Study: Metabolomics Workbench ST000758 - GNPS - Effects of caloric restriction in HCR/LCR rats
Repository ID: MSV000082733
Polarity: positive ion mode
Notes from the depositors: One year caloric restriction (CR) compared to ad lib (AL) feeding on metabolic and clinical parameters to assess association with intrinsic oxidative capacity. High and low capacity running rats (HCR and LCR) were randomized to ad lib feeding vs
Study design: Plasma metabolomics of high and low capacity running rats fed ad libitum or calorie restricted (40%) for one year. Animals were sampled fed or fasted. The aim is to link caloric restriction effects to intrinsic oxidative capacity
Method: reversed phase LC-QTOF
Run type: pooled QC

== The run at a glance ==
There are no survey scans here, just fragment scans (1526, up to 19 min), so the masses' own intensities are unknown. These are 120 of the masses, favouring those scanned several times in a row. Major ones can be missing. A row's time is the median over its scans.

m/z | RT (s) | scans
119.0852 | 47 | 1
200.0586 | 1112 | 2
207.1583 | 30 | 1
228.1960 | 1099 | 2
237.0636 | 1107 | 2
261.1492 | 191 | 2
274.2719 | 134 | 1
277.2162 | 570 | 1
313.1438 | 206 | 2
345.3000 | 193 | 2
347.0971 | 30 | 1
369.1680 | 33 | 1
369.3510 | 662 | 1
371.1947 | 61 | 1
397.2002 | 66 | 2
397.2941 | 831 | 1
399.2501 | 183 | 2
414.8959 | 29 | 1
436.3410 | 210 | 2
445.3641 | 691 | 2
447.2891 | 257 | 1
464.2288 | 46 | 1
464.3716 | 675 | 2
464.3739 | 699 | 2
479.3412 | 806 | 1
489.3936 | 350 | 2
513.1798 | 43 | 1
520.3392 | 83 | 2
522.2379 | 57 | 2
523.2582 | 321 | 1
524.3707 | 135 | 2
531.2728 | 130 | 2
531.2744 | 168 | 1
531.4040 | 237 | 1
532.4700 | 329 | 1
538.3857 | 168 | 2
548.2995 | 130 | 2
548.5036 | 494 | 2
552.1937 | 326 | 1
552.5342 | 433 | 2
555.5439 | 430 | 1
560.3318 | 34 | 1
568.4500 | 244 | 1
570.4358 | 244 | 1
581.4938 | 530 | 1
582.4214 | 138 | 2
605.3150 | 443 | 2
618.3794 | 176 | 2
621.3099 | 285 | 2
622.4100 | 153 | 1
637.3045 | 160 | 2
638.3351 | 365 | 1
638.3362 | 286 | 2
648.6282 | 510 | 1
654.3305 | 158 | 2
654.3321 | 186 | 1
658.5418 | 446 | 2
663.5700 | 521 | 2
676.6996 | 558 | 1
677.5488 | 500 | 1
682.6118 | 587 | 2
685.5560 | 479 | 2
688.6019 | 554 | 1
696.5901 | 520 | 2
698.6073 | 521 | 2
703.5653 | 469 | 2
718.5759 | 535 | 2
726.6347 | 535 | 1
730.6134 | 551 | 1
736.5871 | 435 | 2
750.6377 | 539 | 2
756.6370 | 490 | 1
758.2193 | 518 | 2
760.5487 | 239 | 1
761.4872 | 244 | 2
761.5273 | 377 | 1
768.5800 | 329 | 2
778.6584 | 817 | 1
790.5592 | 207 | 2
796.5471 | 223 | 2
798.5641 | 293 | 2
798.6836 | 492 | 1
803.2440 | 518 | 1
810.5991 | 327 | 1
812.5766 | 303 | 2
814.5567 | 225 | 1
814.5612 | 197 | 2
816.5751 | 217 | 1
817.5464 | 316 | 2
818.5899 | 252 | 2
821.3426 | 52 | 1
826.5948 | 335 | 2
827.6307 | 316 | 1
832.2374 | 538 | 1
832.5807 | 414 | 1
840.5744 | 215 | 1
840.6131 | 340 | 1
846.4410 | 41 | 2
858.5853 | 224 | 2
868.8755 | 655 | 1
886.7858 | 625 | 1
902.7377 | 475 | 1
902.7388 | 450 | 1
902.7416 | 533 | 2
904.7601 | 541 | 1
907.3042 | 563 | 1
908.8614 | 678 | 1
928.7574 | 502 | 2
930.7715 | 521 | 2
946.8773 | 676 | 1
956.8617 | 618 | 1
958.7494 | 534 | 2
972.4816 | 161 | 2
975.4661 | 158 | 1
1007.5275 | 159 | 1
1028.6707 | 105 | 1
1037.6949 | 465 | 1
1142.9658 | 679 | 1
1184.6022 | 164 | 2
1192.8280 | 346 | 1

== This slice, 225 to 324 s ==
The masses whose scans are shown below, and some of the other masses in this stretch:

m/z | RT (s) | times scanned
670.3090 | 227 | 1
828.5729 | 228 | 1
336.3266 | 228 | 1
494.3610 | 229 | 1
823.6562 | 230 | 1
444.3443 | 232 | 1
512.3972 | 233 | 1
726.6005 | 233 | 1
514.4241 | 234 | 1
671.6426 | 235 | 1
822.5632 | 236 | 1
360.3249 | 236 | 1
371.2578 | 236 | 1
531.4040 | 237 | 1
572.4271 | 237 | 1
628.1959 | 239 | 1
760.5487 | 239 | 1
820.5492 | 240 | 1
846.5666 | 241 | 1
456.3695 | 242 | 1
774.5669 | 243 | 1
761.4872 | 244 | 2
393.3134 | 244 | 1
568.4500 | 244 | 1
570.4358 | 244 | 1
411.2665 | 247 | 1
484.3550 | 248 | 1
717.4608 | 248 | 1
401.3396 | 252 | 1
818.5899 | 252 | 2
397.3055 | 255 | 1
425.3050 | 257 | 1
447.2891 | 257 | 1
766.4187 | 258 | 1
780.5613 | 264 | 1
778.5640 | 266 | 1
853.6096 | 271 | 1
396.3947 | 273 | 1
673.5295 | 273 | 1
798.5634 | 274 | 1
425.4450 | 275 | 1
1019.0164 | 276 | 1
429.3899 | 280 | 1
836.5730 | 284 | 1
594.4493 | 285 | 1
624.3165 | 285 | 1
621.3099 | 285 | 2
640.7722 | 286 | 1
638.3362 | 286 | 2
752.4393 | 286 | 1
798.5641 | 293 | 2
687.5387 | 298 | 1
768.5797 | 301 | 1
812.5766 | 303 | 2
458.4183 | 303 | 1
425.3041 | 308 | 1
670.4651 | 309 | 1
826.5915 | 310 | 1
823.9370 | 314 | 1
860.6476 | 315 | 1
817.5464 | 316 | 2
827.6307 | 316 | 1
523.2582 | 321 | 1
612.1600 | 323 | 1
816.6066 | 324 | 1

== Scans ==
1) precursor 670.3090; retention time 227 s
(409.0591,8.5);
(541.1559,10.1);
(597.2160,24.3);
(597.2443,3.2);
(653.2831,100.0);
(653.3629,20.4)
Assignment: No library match. Formula candidates: C32H48NO14+ 0.14. Neutral losses: NH3 to 653.2831.

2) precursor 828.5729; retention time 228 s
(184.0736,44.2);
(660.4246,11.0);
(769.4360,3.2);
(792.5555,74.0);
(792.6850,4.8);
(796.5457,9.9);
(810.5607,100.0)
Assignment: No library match. Formula: undetermined. Neutral losses: H2O to 810.5607, 2 H2O to 792.5555.

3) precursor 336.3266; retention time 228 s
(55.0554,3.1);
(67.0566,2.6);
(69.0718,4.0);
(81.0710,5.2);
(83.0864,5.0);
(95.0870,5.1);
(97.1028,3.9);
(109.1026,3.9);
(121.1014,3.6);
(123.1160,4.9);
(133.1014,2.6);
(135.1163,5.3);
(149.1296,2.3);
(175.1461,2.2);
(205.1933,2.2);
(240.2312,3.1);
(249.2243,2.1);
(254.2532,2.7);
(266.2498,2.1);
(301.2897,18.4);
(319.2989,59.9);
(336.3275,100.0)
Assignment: Fragments: 319.2989 C22H39O+, 301.2897 C22H37+. Ion formula probably C22H42NO+.

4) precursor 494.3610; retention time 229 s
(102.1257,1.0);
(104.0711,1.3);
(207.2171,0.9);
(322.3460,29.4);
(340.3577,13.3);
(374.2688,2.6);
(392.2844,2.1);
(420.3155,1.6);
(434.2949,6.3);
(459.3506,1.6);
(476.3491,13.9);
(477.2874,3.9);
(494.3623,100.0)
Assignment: Fragment formulas: 476.3491 C25H51NO5P+, 340.3577 C22H46NO+, 322.3460 C22H44N+. Probably LPE O-20:1, C25H52NO6P, as [M+H]+.

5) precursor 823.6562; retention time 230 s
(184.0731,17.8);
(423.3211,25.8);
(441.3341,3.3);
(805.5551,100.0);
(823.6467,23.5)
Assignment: Ion formula probably C54H88NaO4+.

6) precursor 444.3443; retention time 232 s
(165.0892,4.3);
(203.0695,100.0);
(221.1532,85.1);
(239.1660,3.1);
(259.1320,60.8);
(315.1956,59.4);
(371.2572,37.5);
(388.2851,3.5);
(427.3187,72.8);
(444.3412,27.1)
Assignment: Ion C28H46NO3+, likely [M+NH4]+ of C28H42O3; structure open.
Possible structures for C28H42O3 [M+NH4]+ (probability):
  CC(C)(C)c1cc(Oc2cc(C(C)(C)C)cc(C(C)(C)C)c2O)c(O)c(C(C)(C)C)c1 0.25
  CC(C)(C)c1cc(Oc2cc(C(C)(C)C)c(O)c(C(C)(C)C)c2)cc(C(C)(C)C)c1O 0.21
  CC(C)(C)c1cc(Oc2cc(C(C)(C)C)c(O)cc2C(C)(C)C)c(C(C)(C)C)cc1O 0.06
  CC(C)(C)c1cc(O)cc(C(C)(C)C)c1Oc1c(C(C)(C)C)cc(O)cc1C(C)(C)C 0.05
  CC(C)(C)c1c(O)ccc(Oc2ccc(O)c(C(C)(C)C)c2C(C)(C)C)c1C(C)(C)C 0.03
  other 0.40

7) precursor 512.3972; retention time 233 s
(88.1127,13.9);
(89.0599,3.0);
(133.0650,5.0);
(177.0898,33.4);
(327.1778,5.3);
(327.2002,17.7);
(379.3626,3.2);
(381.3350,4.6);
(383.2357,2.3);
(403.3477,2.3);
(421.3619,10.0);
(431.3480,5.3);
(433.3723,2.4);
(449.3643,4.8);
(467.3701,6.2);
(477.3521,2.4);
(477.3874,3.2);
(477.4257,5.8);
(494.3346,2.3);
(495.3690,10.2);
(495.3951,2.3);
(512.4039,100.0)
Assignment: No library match. Formula: undetermined. Low-mass fragments fit 89.0599 C4H9O2+, 88.1127 C5H14N+.

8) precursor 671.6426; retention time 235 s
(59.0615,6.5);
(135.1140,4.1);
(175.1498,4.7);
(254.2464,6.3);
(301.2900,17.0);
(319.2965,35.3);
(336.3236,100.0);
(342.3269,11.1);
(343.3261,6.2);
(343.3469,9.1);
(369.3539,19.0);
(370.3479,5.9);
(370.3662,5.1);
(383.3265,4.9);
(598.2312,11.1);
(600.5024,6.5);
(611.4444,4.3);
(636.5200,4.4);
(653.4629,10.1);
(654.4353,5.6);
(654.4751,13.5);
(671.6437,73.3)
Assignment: Composition C44H83N2O2+; not identified further. This scan alone may not settle the call.

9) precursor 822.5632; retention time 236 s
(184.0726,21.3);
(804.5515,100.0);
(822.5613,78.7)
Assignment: Probably PC 38:6;O, C46H80NO9P, as [M+H]+.

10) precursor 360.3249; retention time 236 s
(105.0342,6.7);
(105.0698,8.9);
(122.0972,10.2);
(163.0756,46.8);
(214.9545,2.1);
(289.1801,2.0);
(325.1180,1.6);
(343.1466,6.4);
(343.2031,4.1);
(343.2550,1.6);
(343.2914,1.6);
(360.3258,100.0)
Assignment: Composition C24H42NO+; not identified further.

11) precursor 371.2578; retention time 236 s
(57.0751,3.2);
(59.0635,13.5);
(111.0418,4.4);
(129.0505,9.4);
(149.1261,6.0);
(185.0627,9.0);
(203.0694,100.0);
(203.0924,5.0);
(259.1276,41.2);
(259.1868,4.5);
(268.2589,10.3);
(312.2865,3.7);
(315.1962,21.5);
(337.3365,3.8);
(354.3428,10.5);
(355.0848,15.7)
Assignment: Ion C24H35O3+, likely [M+H]+ of C24H34O3; structure open.

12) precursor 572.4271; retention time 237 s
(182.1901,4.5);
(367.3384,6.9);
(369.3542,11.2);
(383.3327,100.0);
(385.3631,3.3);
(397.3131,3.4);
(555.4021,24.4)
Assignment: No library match. Formula candidates: C30H58N3O7+ 0.31; C31H62N3O2S2+ 0.09. Neutral losses: NH3 to 555.4021.

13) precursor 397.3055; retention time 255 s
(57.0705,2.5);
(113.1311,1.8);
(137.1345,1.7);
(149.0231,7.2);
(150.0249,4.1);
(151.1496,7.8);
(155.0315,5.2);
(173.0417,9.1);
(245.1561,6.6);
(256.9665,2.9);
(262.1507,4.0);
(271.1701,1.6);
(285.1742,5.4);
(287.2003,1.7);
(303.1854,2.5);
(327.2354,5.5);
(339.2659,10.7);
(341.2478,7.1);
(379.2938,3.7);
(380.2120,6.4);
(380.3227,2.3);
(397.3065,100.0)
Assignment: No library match. Formula: undetermined. Low-mass fragments fit 57.0705 C4H9+.

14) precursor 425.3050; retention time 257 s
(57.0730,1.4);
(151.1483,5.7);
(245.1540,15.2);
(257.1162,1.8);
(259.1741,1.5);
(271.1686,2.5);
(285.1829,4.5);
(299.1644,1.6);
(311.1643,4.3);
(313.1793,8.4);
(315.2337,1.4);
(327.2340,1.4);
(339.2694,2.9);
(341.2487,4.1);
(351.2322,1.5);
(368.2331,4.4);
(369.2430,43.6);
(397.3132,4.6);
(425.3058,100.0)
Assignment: Ion formula probably C28H41O3+.

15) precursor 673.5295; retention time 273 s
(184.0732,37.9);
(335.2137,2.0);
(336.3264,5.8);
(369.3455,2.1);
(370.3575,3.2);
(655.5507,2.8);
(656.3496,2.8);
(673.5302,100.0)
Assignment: Lipid: SM 32:2;O2 (C37H73N2O6P, [M+H]+).

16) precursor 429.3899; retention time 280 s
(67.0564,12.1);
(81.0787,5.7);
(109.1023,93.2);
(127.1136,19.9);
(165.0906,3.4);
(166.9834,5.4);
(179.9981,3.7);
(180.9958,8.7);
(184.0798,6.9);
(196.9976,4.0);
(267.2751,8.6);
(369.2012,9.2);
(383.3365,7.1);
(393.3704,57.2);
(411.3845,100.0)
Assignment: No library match. Formula candidates: C26H53O4+ 0.37. Neutral losses: 2 H2O to 393.3704. Low-mass fragments fit 109.1023 C8H13+.

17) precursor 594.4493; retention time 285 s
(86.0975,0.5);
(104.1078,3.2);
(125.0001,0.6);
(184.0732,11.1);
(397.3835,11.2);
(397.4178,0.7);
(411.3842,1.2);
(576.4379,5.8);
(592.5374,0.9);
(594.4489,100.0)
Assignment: Composition C31H65NO7P+; not identified further. Likely class: Glycerophospholipids.

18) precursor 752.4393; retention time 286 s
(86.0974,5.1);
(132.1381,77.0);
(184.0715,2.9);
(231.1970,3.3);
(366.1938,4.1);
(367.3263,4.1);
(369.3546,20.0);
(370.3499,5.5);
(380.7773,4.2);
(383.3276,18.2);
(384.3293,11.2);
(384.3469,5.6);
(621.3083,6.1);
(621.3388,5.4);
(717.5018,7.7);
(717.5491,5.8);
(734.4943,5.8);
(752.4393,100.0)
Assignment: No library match. Formula: undetermined. Low-mass fragments fit 132.1381 C7H18NO+, 86.0974 C5H12N+.

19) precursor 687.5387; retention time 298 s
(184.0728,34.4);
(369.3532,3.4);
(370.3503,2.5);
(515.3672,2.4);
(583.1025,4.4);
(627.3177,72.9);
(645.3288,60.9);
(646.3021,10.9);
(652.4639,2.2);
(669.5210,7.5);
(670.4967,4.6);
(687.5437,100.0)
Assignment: Composition C38H76N2O6P+; not identified further. This scan alone may not settle the call.

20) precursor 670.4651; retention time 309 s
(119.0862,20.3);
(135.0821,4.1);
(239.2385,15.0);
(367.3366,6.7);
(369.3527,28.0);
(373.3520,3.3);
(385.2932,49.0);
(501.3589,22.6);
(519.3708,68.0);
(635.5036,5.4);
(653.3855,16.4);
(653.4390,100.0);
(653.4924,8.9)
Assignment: Assigned product ions: 653.4390 C40H61O7+, 501.3589 C31H49O5+, 385.2932 C22H41O5+, 369.3527 C27H45+, 239.2385 C16H31O+, 119.0862 C9H11+. Ion formula probably C40H64NO7+.

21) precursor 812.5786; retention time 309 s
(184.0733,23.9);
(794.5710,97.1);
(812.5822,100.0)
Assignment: Ion C45H83NO9P+, likely [M+H]+ of C45H82NO9P; structure open. This scan alone may not settle the call.

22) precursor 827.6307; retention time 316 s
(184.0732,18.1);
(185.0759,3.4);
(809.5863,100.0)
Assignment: Ion formula probably C46H88N2O8P+. This ion alone may not settle the call.

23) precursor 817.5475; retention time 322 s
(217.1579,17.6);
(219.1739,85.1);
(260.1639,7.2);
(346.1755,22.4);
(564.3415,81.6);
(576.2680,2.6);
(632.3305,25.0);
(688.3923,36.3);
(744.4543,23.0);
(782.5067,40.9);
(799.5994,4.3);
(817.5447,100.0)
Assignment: Ion C48H73N4O7+, likely [M+NH4]+ of C48H69N3O7; structure open.
Possible structures for C48H69N3O7 [M+NH4]+ (probability):
  CC(C)(C)c1cc(Cn2c(=O)n(Cc3cc(C(C)(C)C)c(O)c(C(C)(C)C)c3)c(=O)n(C(O)c3cc(C(C)(C)C)c(O)c(C(C)(C)C)c3)c2=O)cc(C(C)(C)C)c1O (in silico) 0.12
  CC(C)(C)c1cc(Cn2c(=O)n(Cc3cc(C(C)(C)C)c(O)c(C(C)(C)C)c3)c(=O)n(Cc3cc(C(C)(C)C)c(O)c(C(C)(C)CO)c3)c2=O)cc(C(C)(C)C)c1O (in silico) 0.04
  other 0.84

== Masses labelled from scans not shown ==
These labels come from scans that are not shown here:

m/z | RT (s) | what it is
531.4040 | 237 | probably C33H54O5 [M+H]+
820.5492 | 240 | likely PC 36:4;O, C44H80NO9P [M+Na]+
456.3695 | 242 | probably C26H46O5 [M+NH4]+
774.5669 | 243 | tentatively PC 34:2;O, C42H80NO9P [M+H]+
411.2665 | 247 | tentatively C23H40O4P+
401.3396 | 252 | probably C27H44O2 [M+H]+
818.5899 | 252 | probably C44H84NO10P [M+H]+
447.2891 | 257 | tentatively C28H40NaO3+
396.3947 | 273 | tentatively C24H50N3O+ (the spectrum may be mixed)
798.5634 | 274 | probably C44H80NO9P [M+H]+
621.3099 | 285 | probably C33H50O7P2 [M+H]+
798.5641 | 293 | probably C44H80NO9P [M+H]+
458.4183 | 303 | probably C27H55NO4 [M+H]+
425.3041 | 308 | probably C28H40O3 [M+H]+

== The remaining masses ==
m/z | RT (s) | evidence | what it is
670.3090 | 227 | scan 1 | no label
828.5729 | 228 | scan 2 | no label
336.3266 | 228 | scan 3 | tentatively C22H42NO+
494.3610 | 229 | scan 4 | likely LPE O-20:1, C25H52NO6P [M+H]+
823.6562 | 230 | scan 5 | tentatively C54H88NaO4+
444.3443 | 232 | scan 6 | probably C28H42O3 [M+NH4]+
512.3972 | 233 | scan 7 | no label
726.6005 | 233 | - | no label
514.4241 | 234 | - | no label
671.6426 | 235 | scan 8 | probably C44H83N2O2+
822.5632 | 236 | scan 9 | likely PC 38:6;O, C46H80NO9P [M+H]+
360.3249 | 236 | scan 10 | probably C24H42NO+
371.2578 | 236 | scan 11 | probably C24H34O3 [M+H]+
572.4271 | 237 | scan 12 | no label
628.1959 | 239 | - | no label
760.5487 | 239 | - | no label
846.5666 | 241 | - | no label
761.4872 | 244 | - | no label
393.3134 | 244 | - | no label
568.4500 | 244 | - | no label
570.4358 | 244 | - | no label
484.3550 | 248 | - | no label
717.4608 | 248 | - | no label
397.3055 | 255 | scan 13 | no label
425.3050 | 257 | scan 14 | tentatively C28H41O3+
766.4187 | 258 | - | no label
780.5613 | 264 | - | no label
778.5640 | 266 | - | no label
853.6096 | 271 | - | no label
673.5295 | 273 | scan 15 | SM 32:2;O2, C37H73N2O6P [M+H]+
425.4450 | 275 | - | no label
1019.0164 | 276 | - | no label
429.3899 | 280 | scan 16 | no label
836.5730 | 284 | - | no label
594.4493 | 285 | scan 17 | C31H65NO7P+
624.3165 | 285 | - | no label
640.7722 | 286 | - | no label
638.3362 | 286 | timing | probably [M+NH4]+ of the molecule that gives 621.3099 (C33H50O7P2)
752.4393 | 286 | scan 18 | no label
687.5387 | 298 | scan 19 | probably C38H76N2O6P+
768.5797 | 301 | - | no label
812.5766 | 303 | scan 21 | probably C45H82NO9P [M+H]+
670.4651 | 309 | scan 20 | tentatively C40H64NO7+
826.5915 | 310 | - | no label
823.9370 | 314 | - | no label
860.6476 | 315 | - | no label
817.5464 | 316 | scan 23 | probably C48H69N3O7 [M+NH4]+
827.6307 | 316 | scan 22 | tentatively C46H88N2O8P+
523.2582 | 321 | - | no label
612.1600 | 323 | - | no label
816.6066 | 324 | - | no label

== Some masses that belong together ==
- At 285 s, 2 masses probably come from one molecule, C33H50O7P2: 621.3099 [M+H]+ and 638.3362 [M+NH4]+.